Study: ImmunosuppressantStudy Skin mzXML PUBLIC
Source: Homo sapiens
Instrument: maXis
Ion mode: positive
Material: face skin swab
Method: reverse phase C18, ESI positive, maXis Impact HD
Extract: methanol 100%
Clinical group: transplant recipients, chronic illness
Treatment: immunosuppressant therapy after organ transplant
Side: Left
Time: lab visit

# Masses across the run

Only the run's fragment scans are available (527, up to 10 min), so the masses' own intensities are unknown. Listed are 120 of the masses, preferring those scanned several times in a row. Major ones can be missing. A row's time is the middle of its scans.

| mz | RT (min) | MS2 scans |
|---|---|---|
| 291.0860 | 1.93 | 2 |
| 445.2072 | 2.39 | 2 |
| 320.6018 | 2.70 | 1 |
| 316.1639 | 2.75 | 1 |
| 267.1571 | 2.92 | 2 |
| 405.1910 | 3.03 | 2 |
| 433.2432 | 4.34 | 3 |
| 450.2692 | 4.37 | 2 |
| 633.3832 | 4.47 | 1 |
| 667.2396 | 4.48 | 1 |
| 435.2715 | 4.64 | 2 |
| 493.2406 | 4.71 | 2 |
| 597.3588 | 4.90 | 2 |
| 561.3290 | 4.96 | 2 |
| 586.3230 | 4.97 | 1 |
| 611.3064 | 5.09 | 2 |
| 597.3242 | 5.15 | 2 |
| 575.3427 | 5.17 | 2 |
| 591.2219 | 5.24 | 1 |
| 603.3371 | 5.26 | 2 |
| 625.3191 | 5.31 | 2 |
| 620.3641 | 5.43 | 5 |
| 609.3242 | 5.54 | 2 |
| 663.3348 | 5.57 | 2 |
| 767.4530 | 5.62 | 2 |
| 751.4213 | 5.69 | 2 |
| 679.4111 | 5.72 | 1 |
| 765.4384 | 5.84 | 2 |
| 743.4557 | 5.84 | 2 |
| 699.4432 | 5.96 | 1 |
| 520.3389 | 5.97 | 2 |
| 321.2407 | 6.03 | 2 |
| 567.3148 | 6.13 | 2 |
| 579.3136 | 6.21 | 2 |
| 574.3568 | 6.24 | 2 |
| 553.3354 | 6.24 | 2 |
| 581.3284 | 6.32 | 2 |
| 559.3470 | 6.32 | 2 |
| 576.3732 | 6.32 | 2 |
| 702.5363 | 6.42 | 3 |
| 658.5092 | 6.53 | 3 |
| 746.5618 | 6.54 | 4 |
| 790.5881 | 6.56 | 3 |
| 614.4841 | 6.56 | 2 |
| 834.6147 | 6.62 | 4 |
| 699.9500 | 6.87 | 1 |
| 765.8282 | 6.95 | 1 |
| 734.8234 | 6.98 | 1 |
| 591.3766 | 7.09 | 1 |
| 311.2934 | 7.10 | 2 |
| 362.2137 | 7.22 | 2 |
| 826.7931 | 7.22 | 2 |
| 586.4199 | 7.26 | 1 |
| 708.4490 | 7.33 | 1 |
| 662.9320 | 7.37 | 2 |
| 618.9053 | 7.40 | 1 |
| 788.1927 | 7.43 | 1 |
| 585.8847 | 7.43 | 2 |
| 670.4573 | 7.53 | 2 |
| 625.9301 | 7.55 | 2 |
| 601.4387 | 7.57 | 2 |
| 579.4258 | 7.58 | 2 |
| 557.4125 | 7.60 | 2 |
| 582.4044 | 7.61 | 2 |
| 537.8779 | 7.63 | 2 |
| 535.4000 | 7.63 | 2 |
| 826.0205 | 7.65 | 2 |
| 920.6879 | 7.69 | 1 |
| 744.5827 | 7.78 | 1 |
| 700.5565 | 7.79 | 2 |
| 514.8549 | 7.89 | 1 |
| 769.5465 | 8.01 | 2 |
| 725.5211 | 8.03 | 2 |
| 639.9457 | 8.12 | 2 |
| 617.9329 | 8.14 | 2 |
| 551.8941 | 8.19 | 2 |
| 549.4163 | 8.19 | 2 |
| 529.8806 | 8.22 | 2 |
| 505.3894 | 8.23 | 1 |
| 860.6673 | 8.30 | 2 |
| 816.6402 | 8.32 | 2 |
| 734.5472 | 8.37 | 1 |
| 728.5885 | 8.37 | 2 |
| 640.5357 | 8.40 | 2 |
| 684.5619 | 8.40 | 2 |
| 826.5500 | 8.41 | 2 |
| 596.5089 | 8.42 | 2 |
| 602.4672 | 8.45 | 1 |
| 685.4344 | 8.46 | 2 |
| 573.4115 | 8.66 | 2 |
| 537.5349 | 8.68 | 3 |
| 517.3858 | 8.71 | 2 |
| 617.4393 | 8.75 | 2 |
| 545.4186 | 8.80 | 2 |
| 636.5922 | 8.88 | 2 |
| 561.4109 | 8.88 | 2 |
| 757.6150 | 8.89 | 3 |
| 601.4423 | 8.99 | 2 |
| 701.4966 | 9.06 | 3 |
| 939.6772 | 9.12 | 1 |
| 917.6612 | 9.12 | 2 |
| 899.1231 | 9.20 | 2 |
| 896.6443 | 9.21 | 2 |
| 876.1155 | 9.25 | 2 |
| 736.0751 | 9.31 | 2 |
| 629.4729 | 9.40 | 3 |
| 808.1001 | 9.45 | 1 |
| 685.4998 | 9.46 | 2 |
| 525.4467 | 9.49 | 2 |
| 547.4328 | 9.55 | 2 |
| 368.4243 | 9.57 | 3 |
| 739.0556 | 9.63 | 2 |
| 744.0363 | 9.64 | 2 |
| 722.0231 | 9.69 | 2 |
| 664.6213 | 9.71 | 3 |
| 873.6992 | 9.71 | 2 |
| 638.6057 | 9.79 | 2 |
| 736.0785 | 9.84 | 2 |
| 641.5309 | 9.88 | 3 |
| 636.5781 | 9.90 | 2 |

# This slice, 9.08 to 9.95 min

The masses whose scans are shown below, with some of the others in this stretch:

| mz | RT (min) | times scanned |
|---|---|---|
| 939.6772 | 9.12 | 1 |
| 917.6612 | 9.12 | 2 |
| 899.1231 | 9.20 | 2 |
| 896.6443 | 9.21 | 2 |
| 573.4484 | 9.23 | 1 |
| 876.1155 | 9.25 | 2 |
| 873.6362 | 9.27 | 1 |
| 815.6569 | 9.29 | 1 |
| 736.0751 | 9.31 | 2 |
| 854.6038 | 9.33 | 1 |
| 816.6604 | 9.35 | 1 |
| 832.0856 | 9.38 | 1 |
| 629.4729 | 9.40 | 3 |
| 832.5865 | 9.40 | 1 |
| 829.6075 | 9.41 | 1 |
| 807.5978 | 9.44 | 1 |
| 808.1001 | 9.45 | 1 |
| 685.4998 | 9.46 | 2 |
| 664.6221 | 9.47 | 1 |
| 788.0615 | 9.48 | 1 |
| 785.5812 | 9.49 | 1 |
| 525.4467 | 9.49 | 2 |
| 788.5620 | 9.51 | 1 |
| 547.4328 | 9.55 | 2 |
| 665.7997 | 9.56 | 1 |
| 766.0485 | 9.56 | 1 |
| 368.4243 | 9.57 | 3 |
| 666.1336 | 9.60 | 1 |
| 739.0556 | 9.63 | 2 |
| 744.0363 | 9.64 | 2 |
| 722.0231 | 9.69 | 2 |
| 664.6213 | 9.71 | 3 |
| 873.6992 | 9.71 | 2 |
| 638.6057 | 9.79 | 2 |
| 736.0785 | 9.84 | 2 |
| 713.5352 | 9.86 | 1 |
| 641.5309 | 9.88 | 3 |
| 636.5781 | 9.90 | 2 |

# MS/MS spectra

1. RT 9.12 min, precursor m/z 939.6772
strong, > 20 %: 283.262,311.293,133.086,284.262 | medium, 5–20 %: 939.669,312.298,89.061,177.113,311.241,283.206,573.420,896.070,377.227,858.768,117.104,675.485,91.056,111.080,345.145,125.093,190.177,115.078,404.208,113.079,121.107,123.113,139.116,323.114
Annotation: Not annotated.

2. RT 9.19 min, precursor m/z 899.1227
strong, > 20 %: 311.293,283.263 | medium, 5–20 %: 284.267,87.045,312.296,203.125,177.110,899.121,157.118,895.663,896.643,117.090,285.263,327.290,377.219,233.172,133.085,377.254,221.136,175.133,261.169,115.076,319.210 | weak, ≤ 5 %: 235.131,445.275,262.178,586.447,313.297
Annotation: Fragments with one fitting formula: 115.076 C6H11O2+, 87.045 C4H7O2+.

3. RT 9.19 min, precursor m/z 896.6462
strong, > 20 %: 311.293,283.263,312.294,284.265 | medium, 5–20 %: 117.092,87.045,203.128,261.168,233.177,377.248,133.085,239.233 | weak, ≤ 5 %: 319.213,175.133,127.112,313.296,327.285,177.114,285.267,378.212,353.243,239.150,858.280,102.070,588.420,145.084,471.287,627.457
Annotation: Fragments with one fitting formula: 117.092 C6H13O2+, 87.045 C4H7O2+.

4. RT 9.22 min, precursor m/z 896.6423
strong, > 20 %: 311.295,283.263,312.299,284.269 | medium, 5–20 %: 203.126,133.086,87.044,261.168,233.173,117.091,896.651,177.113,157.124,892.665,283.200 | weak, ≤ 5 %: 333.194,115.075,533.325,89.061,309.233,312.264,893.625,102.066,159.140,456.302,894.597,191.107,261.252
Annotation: Fragments with one fitting formula: 117.091 C6H13O2+, 87.044 C4H7O2+.

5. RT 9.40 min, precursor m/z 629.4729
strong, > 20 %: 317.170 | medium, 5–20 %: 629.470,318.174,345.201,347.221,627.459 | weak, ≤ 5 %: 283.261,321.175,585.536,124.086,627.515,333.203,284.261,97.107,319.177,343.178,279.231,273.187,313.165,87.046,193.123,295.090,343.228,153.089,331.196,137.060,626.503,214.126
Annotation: Best ion formula, uncertain: C37H66NaO6+. This ion alone may not settle the call.

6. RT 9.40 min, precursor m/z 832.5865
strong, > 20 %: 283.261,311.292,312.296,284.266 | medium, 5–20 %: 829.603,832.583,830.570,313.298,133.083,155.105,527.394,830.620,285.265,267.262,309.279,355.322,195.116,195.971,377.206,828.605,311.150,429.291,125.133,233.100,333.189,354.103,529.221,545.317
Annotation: Fragments with one fitting formula: 125.133 C9H17+.

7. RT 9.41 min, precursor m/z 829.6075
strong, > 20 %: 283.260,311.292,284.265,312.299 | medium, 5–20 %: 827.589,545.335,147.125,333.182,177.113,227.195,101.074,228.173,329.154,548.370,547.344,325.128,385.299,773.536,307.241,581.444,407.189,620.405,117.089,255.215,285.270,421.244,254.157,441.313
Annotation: Fragments with one fitting formula: 147.125 C5H15N4O+.

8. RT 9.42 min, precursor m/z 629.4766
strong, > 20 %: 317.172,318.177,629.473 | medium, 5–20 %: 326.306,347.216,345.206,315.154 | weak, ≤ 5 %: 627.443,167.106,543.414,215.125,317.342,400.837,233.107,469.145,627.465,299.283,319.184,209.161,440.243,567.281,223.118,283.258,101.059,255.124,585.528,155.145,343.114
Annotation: Best ion formula, uncertain: C37H66NaO6+. This ion alone may not settle the call.
Peaks: 167.106 = C10H15O2+; 215.125 = C9H20NaO4+; 317.172 = C17H26NaO4+; 629.473 = C37H66NaO6+ (precursor)

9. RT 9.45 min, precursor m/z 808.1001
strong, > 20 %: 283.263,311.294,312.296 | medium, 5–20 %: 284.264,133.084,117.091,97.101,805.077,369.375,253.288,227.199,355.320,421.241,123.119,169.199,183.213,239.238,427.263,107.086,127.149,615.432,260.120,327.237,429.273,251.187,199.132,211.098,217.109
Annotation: Fragments with one fitting formula: 127.149 C9H19+, 107.086 C8H11+, 97.101 C7H13+.

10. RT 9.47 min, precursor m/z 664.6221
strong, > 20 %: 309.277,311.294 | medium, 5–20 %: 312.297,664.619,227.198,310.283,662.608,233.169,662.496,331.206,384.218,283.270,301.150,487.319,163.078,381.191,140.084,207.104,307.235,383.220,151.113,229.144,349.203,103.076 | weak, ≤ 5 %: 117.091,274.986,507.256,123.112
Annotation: Fragments with one fitting formula: 151.113 C10H15O+, 103.076 C5H11O2+.

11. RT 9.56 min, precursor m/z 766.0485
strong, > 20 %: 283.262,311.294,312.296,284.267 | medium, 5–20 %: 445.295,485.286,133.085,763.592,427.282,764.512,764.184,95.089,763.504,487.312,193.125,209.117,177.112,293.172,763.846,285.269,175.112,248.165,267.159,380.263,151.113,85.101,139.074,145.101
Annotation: Fragments with one fitting formula: 151.113 C10H15O+, 145.101 C11H13+, 85.101 C6H13+.

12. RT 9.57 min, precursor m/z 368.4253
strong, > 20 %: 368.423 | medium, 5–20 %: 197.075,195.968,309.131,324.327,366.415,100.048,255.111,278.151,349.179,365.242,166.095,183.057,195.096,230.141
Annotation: Best ion formula, uncertain: C25H54N+. This scan alone may not settle the call.

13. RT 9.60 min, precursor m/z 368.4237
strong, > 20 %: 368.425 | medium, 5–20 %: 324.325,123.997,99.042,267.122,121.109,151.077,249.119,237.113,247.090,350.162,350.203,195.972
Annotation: Best ion formula, uncertain: C25H54N+. This scan alone may not settle the call.

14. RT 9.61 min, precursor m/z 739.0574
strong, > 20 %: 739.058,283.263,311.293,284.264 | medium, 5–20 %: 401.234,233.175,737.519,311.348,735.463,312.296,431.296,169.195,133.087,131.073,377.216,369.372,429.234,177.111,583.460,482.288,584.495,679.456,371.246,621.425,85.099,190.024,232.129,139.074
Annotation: Fragments with one fitting formula: 169.195 C12H25+.

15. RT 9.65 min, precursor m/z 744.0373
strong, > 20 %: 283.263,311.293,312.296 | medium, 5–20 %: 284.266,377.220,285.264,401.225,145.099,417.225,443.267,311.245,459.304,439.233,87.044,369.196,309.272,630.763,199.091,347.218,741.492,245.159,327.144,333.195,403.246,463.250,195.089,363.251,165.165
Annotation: Fragments with one fitting formula: 165.165 C12H21+, 87.044 C4H7O2+.

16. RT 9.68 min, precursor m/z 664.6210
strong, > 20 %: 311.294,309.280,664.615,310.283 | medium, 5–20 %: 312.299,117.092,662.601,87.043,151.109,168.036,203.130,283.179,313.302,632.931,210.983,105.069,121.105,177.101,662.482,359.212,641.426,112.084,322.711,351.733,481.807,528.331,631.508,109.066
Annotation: Best ion formula, uncertain: C42H82NO4+. This scan alone may not settle the call.
Peaks: 87.043 = C4H7O2+; 105.069 = C8H9+; 117.092 = C6H13O2+; 309.280 = C20H37O2+

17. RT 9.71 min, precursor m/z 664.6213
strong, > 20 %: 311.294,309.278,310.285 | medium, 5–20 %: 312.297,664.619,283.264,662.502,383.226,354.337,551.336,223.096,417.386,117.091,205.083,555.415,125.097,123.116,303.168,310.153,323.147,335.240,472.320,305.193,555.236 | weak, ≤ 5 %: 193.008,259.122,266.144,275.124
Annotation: Best ion formula, uncertain: C42H82NO4+. This scan alone may not settle the call.
Peaks: 117.091 = C6H13O2+; 123.116 = C9H15+; 309.278 = C20H37O2+; 354.337 = C22H44NO2+; 664.619 = C42H82NO4+ (precursor)
Structure candidates for C42H82NO4 [M]+, most likely first: CCCCCCCCC=CCCCCCCCC(=O)OCC[N+](C)(C)CCOC(=O)CCCCCCCCCCCCCCCCC (in silico): 0.10; none of these: 0.90

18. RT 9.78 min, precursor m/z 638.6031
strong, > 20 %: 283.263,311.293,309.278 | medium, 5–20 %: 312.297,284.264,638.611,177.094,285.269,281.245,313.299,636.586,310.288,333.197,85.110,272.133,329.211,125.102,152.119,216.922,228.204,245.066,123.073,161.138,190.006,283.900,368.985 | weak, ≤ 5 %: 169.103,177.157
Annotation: Best ion formula, uncertain: C40H80NO4+.
Peaks: 309.278 = C20H37O2+; 638.611 = C40H80NO4+ (precursor)

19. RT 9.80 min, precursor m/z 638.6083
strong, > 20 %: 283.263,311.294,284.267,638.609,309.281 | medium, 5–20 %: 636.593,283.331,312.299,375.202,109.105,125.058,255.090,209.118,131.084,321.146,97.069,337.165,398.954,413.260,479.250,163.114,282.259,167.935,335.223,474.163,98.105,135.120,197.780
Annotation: Best ion formula, uncertain: C40H80NO4+.
Peaks: 209.118 = C12H17O3+; 309.281 = C20H37O2+; 638.609 = C40H80NO4+ (precursor)

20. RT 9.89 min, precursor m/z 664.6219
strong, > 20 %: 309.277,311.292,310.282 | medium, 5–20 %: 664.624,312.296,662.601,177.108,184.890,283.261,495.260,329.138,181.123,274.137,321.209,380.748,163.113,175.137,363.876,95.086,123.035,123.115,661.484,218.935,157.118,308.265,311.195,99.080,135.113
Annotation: Best ion formula, uncertain: C42H82NO4+. This scan alone may not settle the call.

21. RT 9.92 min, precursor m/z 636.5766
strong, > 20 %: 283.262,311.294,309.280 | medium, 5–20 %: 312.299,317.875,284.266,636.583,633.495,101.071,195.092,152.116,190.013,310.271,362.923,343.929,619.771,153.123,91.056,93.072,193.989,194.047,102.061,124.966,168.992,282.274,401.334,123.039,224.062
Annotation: Ion C36H78NO7+, likely [M+NH4]+ of C36H74O7; structure open. Class: Organooxygen compounds. This scan alone may not settle the call.
Peaks: 309.280 = C20H37O2+; 636.583 = C36H78NO7+ (precursor)
Structure candidates for C36H74O7 [M+NH4]+, most likely first: CCCCCCCCCCCCCCCCCCOCC(C)OCC(C)OCC(C)OCC(C)OCC(C)OCC(C)O (in silico): 0.15; none of these: 0.85

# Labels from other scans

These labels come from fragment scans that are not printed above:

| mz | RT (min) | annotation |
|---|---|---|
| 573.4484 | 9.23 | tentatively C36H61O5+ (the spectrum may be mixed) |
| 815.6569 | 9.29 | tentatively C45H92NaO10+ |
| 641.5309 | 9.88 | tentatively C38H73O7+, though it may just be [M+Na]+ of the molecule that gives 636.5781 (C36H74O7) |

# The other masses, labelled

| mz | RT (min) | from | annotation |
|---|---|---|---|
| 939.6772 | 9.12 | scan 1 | unknown |
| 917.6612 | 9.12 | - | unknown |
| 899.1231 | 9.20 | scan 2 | unknown |
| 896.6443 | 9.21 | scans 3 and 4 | unknown |
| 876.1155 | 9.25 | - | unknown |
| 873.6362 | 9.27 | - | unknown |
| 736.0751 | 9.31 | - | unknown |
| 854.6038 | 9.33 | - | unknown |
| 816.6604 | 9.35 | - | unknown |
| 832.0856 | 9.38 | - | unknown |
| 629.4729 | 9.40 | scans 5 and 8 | tentatively C37H66NaO6+ |
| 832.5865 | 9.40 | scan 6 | unknown |
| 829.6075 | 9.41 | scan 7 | unknown |
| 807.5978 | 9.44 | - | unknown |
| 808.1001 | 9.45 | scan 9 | unknown |
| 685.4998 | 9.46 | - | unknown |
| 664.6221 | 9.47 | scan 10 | unknown |
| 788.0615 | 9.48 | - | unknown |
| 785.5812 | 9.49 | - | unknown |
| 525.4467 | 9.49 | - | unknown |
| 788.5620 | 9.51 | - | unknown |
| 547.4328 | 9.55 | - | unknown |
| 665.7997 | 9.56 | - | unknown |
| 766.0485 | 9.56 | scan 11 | unknown |
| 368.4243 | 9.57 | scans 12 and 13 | tentatively C25H54N+ |
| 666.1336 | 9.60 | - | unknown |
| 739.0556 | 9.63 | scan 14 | unknown |
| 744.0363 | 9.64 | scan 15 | unknown |
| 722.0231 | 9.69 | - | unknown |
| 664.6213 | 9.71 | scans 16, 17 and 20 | tentatively C42H82NO4+ |
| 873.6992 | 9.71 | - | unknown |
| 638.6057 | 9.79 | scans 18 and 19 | tentatively C40H80NO4+ |
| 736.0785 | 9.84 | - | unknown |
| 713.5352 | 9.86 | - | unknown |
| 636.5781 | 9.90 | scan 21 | probably C36H74O7 [M+NH4]+ |